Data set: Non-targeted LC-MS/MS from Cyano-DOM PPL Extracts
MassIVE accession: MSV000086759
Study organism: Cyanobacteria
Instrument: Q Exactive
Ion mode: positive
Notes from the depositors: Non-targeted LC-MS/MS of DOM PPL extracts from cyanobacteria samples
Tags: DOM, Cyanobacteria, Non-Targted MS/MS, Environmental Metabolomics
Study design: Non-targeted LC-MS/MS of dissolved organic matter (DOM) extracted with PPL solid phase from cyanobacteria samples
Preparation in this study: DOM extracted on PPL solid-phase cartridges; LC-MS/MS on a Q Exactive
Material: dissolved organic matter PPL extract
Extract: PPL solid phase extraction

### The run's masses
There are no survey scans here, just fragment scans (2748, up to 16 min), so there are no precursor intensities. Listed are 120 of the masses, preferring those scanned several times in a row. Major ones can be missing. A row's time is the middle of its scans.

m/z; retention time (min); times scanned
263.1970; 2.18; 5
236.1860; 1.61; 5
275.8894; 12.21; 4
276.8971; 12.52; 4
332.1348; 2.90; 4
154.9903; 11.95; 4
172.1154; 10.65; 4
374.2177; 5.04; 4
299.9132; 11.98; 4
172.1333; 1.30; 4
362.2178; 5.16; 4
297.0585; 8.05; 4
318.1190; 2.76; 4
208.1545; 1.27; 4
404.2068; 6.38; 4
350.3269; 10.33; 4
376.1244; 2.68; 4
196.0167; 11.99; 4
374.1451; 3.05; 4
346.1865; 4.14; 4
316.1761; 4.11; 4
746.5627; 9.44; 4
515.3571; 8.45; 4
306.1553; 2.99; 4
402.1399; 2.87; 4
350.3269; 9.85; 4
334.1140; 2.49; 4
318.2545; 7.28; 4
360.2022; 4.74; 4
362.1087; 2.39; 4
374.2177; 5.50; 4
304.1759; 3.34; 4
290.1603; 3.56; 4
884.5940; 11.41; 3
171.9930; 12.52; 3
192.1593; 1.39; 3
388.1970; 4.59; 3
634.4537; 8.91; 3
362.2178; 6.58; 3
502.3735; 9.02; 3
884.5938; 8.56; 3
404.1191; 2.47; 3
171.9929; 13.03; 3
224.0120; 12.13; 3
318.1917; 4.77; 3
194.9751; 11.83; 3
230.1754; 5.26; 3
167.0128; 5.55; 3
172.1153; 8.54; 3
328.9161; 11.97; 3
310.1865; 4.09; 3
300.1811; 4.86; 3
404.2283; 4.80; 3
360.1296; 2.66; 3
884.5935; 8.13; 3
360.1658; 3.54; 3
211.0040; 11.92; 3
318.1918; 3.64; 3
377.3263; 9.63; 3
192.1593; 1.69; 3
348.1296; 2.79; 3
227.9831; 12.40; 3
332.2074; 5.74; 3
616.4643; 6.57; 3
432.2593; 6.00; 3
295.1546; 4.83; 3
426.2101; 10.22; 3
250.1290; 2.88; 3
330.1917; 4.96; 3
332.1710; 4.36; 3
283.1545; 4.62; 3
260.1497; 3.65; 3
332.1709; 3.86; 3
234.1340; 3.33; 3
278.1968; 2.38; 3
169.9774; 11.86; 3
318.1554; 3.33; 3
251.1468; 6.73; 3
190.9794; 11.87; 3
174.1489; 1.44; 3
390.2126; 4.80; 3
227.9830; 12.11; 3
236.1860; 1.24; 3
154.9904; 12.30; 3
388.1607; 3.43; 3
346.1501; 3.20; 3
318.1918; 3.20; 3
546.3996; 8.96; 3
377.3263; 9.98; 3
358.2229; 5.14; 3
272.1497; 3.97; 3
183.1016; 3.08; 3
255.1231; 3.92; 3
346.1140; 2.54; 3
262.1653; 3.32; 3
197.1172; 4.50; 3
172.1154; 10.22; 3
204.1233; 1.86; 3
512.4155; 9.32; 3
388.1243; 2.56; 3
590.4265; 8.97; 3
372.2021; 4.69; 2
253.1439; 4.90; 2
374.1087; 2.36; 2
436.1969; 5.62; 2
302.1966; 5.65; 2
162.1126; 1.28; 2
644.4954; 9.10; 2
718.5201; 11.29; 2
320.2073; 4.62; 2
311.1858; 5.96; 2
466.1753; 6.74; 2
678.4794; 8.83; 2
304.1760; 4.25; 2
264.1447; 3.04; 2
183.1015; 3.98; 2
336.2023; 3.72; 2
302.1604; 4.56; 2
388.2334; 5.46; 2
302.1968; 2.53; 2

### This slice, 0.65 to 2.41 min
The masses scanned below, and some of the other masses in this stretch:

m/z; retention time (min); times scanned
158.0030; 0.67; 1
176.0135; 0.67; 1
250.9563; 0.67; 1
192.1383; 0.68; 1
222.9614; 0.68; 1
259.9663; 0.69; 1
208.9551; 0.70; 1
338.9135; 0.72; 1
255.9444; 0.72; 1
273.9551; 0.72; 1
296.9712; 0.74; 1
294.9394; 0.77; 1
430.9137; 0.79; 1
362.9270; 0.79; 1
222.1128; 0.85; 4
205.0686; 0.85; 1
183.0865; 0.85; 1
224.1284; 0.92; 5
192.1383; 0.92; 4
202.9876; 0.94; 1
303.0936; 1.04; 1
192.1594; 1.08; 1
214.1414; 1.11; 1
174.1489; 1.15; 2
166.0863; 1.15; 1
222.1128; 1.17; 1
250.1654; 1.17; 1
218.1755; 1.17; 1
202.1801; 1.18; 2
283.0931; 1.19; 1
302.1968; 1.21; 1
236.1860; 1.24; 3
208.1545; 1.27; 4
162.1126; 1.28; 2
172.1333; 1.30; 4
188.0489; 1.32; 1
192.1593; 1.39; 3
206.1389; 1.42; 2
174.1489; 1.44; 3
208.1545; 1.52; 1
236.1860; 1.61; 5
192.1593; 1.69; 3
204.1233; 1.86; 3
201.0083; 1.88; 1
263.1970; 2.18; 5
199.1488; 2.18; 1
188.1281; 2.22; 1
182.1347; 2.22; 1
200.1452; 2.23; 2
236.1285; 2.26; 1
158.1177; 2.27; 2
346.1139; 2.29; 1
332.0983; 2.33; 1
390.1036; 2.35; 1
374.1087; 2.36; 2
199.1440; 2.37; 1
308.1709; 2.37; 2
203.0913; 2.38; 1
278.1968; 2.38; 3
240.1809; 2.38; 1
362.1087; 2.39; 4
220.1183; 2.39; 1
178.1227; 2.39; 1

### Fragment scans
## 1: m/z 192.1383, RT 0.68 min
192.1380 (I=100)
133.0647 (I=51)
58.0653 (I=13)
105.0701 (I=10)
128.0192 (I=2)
The ion is C12H18NO+. Confidence 0.91.
Annotated peaks: 58.0653 C3H8N+; 105.0701 C8H9+; 133.0647 C9H9O+; 192.1380 C12H18NO+ (precursor)

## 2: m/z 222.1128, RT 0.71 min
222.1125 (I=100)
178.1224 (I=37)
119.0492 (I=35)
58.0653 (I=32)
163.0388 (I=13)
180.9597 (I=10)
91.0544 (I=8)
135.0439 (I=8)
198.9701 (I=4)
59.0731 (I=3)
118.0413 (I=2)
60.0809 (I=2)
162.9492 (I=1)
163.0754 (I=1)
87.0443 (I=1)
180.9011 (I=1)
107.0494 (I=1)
The ion is C12H16NO3+. Confidence 1.00.
Annotated peaks: 58.0653 C3H8N+; 60.0809 C3H10N+; 91.0544 C7H7+; 119.0492 C8H7O+; 135.0439 C8H7O2+; 163.0388 C9H7O3+; 178.1224 C11H16NO+; 222.1125 C12H16NO3+ (precursor)
Structure candidates for C12H16NO3 [M]+, most likely first: C[N+](C)(C)CC(=O)c1ccc(C(=O)O)cc1 (in silico) (9%); C[N+](C)(C)C(C(=O)O)C(=O)c1ccccc1 (in silico) (7%); something else (84%)

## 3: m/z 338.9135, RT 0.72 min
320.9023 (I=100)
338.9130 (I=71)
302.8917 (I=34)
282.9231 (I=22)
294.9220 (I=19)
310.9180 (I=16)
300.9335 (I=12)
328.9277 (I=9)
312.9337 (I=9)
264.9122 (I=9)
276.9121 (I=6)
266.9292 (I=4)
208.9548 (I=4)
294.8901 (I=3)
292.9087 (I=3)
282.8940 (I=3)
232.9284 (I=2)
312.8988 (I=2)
Ion formula probably C10H5Cl2O7S+. Confidence 0.51.
Annotated peaks: 264.9122 C8H3Cl2O4S+; 276.9121 C9H3Cl2O4S+; 282.9231 C8H5Cl2O5S+; 294.9220 C9H5Cl2O5S+; 310.9180 C9H5Cl2O6S+; 338.9130 C10H5Cl2O7S+ (precursor)

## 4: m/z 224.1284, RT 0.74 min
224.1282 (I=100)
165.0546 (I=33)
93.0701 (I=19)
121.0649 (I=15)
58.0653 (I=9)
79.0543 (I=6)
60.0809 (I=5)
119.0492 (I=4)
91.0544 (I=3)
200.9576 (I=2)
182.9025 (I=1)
The ion is C12H18NO3+. Confidence 1.00.
Annotated peaks: 58.0653 C3H8N+; 60.0809 C3H10N+; 79.0543 C6H7+; 91.0544 C7H7+; 93.0701 C7H9+; 119.0492 C8H7O+; 121.0649 C8H9O+; 165.0546 C9H9O3+; 224.1282 C12H18NO3+ (precursor)
Structure candidates for C12H18NO3 [M]+, most likely first: tyrosine betaine, C[N+](C)(C)C(Cc1ccc(O)cc1)C(=O)O (10%); C[N+](C)(C)CC(OC(=O)O)c1ccccc1 (in silico) (5%); something else (85%)

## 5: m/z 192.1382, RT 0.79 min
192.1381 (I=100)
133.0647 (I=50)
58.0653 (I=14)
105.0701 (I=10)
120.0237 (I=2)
The ion is C12H18NO+. Confidence 0.91.
Annotated peaks: 58.0653 C3H8N+; 105.0701 C8H9+; 133.0647 C9H9O+; 192.1381 C12H18NO+ (precursor)

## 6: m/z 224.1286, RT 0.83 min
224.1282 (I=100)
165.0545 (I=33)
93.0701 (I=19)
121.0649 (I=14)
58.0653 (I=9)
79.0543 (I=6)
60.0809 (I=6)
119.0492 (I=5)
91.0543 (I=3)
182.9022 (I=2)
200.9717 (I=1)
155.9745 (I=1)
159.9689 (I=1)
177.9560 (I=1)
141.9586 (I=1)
The ion is C12H18NO3+. Confidence 1.00.
Annotated peaks: 58.0653 C3H8N+; 60.0809 C3H10N+; 79.0543 C6H7+; 91.0543 C7H7+; 93.0701 C7H9+; 119.0492 C8H7O+; 121.0649 C8H9O+; 165.0545 C9H9O3+; 224.1282 C12H18NO3+ (precursor)
Structure candidates for C12H18NO3 [M]+, most likely first: tyrosine betaine, C[N+](C)(C)C(Cc1ccc(O)cc1)C(=O)O (10%); C[N+](C)(C)CC(OC(=O)O)c1ccccc1 (in silico) (5%); something else (85%)

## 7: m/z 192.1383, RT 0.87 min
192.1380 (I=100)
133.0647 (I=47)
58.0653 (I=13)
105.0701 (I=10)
The ion is C12H18NO+. Confidence 0.91.
Annotated peaks: 58.0653 C3H8N+; 105.0701 C8H9+; 133.0647 C9H9O+; 192.1380 C12H18NO+ (precursor)

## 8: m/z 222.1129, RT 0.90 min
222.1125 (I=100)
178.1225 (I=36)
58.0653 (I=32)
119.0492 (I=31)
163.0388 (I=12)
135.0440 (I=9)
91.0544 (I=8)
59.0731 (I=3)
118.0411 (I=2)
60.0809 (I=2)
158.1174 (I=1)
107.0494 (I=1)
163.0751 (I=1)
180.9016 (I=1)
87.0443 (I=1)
The ion is C12H16NO3+. Confidence 1.00.
Annotated peaks: 58.0653 C3H8N+; 60.0809 C3H10N+; 91.0544 C7H7+; 119.0492 C8H7O+; 135.0440 C8H7O2+; 163.0388 C9H7O3+; 178.1225 C11H16NO+; 222.1125 C12H16NO3+ (precursor)
Structure candidates for C12H16NO3 [M]+, most likely first: C[N+](C)(C)CC(=O)c1ccc(C(=O)O)cc1 (in silico) (9%); C[N+](C)(C)C(C(=O)O)C(=O)c1ccccc1 (in silico) (7%); something else (84%)

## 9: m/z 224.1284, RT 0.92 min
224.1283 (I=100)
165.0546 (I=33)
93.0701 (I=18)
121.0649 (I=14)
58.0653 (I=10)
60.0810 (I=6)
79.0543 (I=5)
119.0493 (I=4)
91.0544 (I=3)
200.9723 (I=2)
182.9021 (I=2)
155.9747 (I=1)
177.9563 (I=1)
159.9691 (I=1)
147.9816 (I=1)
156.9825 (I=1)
The ion is C12H18NO3+. Confidence 1.00.
Annotated peaks: 58.0653 C3H8N+; 60.0810 C3H10N+; 79.0543 C6H7+; 91.0544 C7H7+; 93.0701 C7H9+; 119.0493 C8H7O+; 121.0649 C8H9O+; 165.0546 C9H9O3+; 224.1283 C12H18NO3+ (precursor)
Structure candidates for C12H18NO3 [M]+, most likely first: tyrosine betaine, C[N+](C)(C)C(Cc1ccc(O)cc1)C(=O)O (10%); C[N+](C)(C)CC(OC(=O)O)c1ccccc1 (in silico) (5%); something else (85%)

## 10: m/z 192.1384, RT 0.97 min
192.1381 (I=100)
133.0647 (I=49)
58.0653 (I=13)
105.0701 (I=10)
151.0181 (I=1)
The ion is C12H18NO+. Confidence 0.91.
Annotated peaks: 58.0653 C3H8N+; 105.0701 C8H9+; 133.0647 C9H9O+; 192.1381 C12H18NO+ (precursor)

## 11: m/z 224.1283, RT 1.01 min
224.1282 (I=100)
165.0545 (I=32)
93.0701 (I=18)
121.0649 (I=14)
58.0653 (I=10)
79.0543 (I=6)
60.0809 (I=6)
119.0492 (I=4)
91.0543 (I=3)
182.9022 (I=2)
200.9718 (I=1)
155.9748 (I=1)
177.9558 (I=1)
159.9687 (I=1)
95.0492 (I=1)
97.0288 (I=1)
The ion is C12H18NO3+. Confidence 1.00.
Annotated peaks: 58.0653 C3H8N+; 60.0809 C3H10N+; 79.0543 C6H7+; 91.0543 C7H7+; 93.0701 C7H9+; 119.0492 C8H7O+; 121.0649 C8H9O+; 165.0545 C9H9O3+; 224.1282 C12H18NO3+ (precursor)
Structure candidates for C12H18NO3 [M]+, most likely first: tyrosine betaine, C[N+](C)(C)C(Cc1ccc(O)cc1)C(=O)O (10%); C[N+](C)(C)CC(OC(=O)O)c1ccccc1 (in silico) (5%); something else (85%)

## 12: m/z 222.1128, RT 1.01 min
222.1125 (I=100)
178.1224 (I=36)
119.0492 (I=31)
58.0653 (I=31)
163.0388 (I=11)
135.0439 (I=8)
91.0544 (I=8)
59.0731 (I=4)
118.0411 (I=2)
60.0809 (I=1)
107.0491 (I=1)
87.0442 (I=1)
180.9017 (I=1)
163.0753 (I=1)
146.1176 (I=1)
The ion is C12H16NO3+. Confidence 1.00.
Annotated peaks: 58.0653 C3H8N+; 91.0544 C7H7+; 119.0492 C8H7O+; 135.0439 C8H7O2+; 163.0388 C9H7O3+; 178.1224 C11H16NO+; 222.1125 C12H16NO3+ (precursor)
Structure candidates for C12H16NO3 [M]+, most likely first: C[N+](C)(C)CC(=O)c1ccc(C(=O)O)cc1 (in silico) (9%); C[N+](C)(C)C(C(=O)O)C(=O)c1ccccc1 (in silico) (7%); something else (84%)

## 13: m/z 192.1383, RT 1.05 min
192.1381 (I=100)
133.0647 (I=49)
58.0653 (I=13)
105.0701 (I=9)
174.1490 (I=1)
The ion is C12H18NO+. Confidence 0.91.
Annotated peaks: 58.0653 C3H8N+; 105.0701 C8H9+; 133.0647 C9H9O+; 192.1381 C12H18NO+ (precursor)

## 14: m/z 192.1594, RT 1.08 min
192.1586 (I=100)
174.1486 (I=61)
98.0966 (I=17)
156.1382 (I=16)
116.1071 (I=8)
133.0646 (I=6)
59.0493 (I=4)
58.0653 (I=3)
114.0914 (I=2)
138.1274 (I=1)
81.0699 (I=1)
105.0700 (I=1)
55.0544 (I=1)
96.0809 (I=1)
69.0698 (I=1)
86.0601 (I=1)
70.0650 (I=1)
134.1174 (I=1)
Putatively Triisopropanolamine (C9H21NO3, [M+H]+): C(C(C)O)N(CC(C)O)CC(C)O.
Annotated peaks: 59.0493 C3H7O+; 81.0699 C6H9+; 96.0809 C6H10N+; 98.0966 C6H12N+; 114.0914 C6H12NO+; 116.1071 C6H14NO+; 138.1274 C9H16N+; 156.1382 C9H18NO+; 174.1486 C9H20NO2+; 192.1586 C9H22NO3+ (precursor)

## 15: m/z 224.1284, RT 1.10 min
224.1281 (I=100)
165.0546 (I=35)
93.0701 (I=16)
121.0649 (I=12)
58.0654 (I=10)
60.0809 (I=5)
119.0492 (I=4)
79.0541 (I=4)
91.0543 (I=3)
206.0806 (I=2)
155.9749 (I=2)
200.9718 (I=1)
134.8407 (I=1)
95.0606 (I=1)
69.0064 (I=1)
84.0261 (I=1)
The ion is C12H18NO3+. Confidence 1.00.
Annotated peaks: 58.0654 C3H8N+; 60.0809 C3H10N+; 79.0541 C6H7+; 91.0543 C7H7+; 93.0701 C7H9+; 119.0492 C8H7O+; 121.0649 C8H9O+; 165.0546 C9H9O3+; 224.1281 C12H18NO3+ (precursor)
Structure candidates for C12H18NO3 [M]+, most likely first: tyrosine betaine, C[N+](C)(C)C(Cc1ccc(O)cc1)C(=O)O (10%); C[N+](C)(C)CC(OC(=O)O)c1ccccc1 (in silico) (5%); something else (85%)

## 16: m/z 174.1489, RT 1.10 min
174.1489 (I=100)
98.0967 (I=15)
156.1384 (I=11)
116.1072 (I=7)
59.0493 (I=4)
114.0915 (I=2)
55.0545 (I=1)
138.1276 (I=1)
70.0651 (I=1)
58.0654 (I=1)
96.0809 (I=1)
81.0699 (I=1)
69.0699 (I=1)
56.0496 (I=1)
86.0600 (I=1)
Comes out with scan 14, and the two masses fit one molecule, C9H21NO3, as [M+H]+ there and [M+H-H2O]+ here. The ion is then C9H20NO2+.
Annotated peaks: 55.0545 C4H7+; 56.0496 C3H6N+; 58.0654 C3H8N+; 59.0493 C3H7O+; 69.0699 C5H9+; 70.0651 C4H8N+; 81.0699 C6H9+; 86.0600 C4H8NO+; 96.0809 C6H10N+; 98.0967 C6H12N+; 114.0915 C6H12NO+; 116.1072 C6H14NO+; 138.1276 C9H16N+; 156.1384 C9H18NO+; 174.1489 C9H20NO2+ (precursor)

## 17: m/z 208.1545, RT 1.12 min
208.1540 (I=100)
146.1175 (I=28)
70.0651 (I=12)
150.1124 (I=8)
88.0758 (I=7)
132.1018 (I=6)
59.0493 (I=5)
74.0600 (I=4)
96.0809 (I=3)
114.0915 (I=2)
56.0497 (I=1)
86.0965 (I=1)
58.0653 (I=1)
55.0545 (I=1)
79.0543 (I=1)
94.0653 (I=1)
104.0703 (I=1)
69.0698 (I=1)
The ion is C9H22NO4+. Confidence 1.00.
Annotated peaks: 59.0493 C3H7O+; 70.0651 C4H8N+; 74.0600 C3H8NO+; 88.0758 C4H10NO+; 96.0809 C6H10N+; 114.0915 C6H12NO+; 132.1018 C6H14NO2+; 146.1175 C7H16NO2+; 150.1124 C6H16NO3+; 208.1540 C9H22NO4+ (precursor)
Structure candidates for C9H22NO4 [M]+, most likely first: tris(2-hydroxyethyl)-(2-hydroxypropyl)azanium, CC(O)C[N+](CCO)(CCO)CCO (19%); something else (81%)

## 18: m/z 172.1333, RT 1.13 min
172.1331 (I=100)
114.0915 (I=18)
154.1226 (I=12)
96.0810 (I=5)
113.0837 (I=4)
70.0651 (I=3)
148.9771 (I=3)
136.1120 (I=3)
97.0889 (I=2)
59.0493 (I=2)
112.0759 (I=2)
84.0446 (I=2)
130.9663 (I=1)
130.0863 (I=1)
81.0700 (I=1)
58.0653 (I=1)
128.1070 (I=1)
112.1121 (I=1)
The ion is C9H18NO2+. Confidence 0.99.
Annotated peaks: 58.0653 C3H8N+; 59.0493 C3H7O+; 70.0651 C4H8N+; 81.0700 C6H9+; 84.0446 C4H6NO+; 96.0810 C6H10N+; 112.0759 C6H10NO+; 112.1121 C7H14N+; 114.0915 C6H12NO+; 128.1070 C7H14NO+; 130.0863 C6H12NO2+; 136.1120 C9H14N+; 154.1226 C9H16NO+; 172.1331 C9H18NO2+ (precursor)

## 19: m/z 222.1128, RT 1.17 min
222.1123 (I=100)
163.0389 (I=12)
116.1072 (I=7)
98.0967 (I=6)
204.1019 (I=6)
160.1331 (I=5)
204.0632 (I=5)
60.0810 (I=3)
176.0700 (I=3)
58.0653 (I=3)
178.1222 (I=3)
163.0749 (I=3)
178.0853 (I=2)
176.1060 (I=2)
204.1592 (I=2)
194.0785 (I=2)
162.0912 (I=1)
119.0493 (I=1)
Likely formula C12H15NO3 ([M+H]+, ion C12H16NO3+). Confidence 0.72.
Annotated peaks: 58.0653 C3H8N+; 60.0810 C3H10N+; 98.0967 C6H12N+; 119.0493 C8H7O+; 162.0912 C10H12NO+; 163.0389 C9H7O3+; 163.0749 C10H11O2+; 176.0700 C10H10NO2+; 176.1060 C11H14NO+; 178.0853 C10H12NO2+; 178.1222 C11H16NO+; 204.1019 C12H14NO2+; 222.1123 C12H16NO3+ (precursor)

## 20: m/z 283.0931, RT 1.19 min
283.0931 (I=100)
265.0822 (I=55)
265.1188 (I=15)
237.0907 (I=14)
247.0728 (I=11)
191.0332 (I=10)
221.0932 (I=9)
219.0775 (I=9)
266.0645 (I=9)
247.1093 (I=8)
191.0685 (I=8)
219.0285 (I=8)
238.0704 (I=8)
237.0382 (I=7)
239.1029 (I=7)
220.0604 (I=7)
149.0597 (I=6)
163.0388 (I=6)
Likely formula C12H14N2O6 ([M+H]+, ion C12H15N2O6+). Confidence 0.79.
Annotated peaks: 149.0597 C9H9O2+; 163.0388 C9H7O3+; 191.0332 C10H7O4+; 219.0285 C11H7O5+; 219.0775 C11H11N2O3+; 220.0604 C11H10NO4+; 221.0932 C11H13N2O3+; 237.0382 C11H9O6+; 238.0704 C11H12NO5+; 239.1029 C11H15N2O4+; 247.0728 C12H11N2O4+; 265.0822 C12H13N2O5+; 266.0645 C12H12NO6+; 283.0931 C12H15N2O6+ (precursor)

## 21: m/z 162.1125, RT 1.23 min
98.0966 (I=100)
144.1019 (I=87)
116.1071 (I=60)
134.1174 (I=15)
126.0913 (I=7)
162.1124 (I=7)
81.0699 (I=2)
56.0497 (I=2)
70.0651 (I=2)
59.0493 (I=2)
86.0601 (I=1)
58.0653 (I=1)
The ion is C7H16NO3+. Confidence 1.00.
Annotated peaks: 98.0966 C6H12N+; 116.1071 C6H14NO+; 126.0913 C7H12NO+; 134.1174 C6H16NO2+; 144.1019 C7H14NO2+; 162.1124 C7H16NO3+ (precursor)

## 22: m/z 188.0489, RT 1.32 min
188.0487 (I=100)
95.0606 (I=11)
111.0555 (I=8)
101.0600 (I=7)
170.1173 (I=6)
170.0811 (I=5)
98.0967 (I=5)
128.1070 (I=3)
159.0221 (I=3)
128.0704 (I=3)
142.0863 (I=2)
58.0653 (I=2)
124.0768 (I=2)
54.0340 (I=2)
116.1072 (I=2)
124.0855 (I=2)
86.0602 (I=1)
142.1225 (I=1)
Fragments with one fitting formula: 124.0768 C7H10NO+, 111.0555 C5H7N2O+, 95.0606 C5H7N2+, 86.0602 C4H8NO+, 58.0653 C3H8N+, 54.0340 C3H4N+. Candidate ion formulas, none certain: C6H10N3O2S+, score 0.09.

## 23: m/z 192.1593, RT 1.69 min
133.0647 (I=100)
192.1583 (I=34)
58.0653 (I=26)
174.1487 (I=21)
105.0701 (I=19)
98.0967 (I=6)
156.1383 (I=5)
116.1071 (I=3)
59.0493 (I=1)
The ion is C9H22NO3+.

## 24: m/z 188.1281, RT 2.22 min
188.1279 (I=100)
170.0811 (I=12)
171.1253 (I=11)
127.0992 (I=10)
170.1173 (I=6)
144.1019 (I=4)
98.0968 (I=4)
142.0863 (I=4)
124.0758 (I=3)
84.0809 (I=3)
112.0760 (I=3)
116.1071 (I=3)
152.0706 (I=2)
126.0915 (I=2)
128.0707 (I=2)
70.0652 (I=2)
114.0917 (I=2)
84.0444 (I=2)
The ion is C9H18NO3+. Confidence 0.99.
Annotated peaks: 70.0652 C4H8N+; 84.0444 C4H6NO+; 84.0809 C5H10N+; 98.0968 C6H12N+; 112.0760 C6H10NO+; 114.0917 C6H12NO+; 116.1071 C6H14NO+; 124.0758 C7H10NO+; 126.0915 C7H12NO+; 128.0707 C6H10NO2+; 142.0863 C7H12NO2+; 144.1019 C7H14NO2+; 170.1173 C9H16NO2+; 188.1279 C9H18NO3+ (precursor)

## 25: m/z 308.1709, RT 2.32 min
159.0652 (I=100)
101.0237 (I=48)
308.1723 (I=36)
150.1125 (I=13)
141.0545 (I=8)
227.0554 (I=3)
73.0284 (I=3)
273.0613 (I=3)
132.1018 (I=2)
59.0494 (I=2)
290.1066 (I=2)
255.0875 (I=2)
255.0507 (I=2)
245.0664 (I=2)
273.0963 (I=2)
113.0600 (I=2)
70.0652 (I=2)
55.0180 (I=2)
Ion formula probably C13H26NO7+. Confidence 0.85.
Annotated peaks: 101.0237 C4H5O3+; 141.0545 C7H9O3+; 150.1125 C6H16NO3+; 159.0652 C7H11O4+; 308.1723 C13H26NO7+ (precursor)

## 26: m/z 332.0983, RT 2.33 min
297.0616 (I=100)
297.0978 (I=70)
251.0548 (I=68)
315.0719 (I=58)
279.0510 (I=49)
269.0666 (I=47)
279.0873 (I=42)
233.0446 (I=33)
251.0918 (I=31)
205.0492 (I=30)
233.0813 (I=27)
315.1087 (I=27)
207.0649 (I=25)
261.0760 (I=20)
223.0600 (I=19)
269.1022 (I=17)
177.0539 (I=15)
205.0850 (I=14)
Likely formula C13H14O9 ([M+NH4]+, ion C13H18NO9+). Confidence 0.87.
Annotated peaks: 177.0539 C10H9O3+; 205.0492 C11H9O4+; 205.0850 C12H13O3+; 207.0649 C11H11O4+; 223.0600 C11H11O5+; 233.0446 C12H9O5+; 251.0548 C12H11O6+; 269.0666 C12H13O7+; 279.0510 C13H11O7+; 297.0616 C13H13O8+; 315.0719 C13H15O9+

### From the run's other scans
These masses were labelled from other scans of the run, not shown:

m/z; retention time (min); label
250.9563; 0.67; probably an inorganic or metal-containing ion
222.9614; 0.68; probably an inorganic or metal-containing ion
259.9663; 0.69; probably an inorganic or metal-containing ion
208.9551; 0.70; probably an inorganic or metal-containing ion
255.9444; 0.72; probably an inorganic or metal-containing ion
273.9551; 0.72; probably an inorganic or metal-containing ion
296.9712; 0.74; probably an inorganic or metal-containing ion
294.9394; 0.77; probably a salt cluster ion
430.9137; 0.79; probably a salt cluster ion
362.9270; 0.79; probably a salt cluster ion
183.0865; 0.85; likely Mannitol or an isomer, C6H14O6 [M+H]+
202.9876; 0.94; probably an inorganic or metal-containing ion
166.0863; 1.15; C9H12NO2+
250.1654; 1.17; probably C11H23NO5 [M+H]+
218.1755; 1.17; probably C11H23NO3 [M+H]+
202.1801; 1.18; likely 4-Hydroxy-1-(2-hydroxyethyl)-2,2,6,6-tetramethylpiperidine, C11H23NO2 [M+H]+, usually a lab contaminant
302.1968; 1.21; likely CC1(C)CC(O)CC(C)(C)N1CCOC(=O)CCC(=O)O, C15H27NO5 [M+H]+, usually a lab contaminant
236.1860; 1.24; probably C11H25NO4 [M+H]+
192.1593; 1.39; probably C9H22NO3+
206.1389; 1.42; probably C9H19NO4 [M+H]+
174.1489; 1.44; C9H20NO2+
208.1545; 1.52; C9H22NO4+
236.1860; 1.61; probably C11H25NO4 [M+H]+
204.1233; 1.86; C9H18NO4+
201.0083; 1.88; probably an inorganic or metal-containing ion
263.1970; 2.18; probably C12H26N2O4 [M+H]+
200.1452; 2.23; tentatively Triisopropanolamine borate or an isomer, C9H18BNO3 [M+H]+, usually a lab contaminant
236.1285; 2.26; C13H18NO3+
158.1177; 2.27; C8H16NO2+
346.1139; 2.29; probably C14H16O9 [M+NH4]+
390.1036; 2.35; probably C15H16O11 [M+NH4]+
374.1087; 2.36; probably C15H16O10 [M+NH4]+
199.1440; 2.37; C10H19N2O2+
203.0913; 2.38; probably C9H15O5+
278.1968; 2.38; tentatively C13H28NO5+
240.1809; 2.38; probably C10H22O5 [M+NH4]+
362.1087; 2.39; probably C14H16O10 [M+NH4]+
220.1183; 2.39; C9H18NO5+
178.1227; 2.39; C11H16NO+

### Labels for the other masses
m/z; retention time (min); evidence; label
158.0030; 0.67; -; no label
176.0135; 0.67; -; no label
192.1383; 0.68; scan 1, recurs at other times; C12H18NO+ (perhaps background, or a peak's tail)
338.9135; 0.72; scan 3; tentatively C10H5Cl2O7S+
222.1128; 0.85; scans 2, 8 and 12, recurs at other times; C12H16NO3+ (perhaps background, or a peak's tail)
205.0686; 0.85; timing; probably [M+Na]+ of the molecule that gives 183.0865 (likely Mannitol or an isomer)
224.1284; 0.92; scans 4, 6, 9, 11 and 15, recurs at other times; C12H18NO3+ (perhaps background, or a peak's tail)
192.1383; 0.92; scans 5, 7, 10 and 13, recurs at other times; C12H18NO+ (perhaps background, or a peak's tail)
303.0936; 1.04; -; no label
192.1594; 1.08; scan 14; putatively Triisopropanolamine, C9H21NO3 [M+H]+, usually a lab contaminant
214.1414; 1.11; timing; probably [M+Na]+ of the molecule that gives 192.1594 (putatively Triisopropanolamine), usually a lab contaminant
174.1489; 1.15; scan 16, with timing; probably [M+H-H2O]+ of the molecule that gives 192.1594 (putatively Triisopropanolamine), usually a lab contaminant
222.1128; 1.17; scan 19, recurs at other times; probably C12H15NO3 [M+H]+ (perhaps background, or a peak's tail)
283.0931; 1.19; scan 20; probably C12H14N2O6 [M+H]+
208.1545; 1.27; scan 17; C9H22NO4+
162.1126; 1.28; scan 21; C7H16NO3+
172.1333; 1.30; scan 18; C9H18NO2+
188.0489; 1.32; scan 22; no label
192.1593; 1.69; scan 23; probably C9H22NO3+
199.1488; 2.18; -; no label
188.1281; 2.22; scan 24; C9H18NO3+
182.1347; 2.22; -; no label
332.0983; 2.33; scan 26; probably C13H14O9 [M+NH4]+
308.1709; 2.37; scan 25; tentatively C13H26NO7+

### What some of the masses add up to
- At 0.85 min, 2 masses probably come from one molecule, likely Mannitol or an isomer (C6H14O6): 183.0865 [M+H]+ and 205.0686 [M+Na]+.
- At 1.08 min, 3 masses probably come from one molecule, putatively Triisopropanolamine (C9H21NO3), usually a lab contaminant: 192.1594 [M+H]+, 214.1414 [M+Na]+ and 174.1489 [M+H-H2O]+.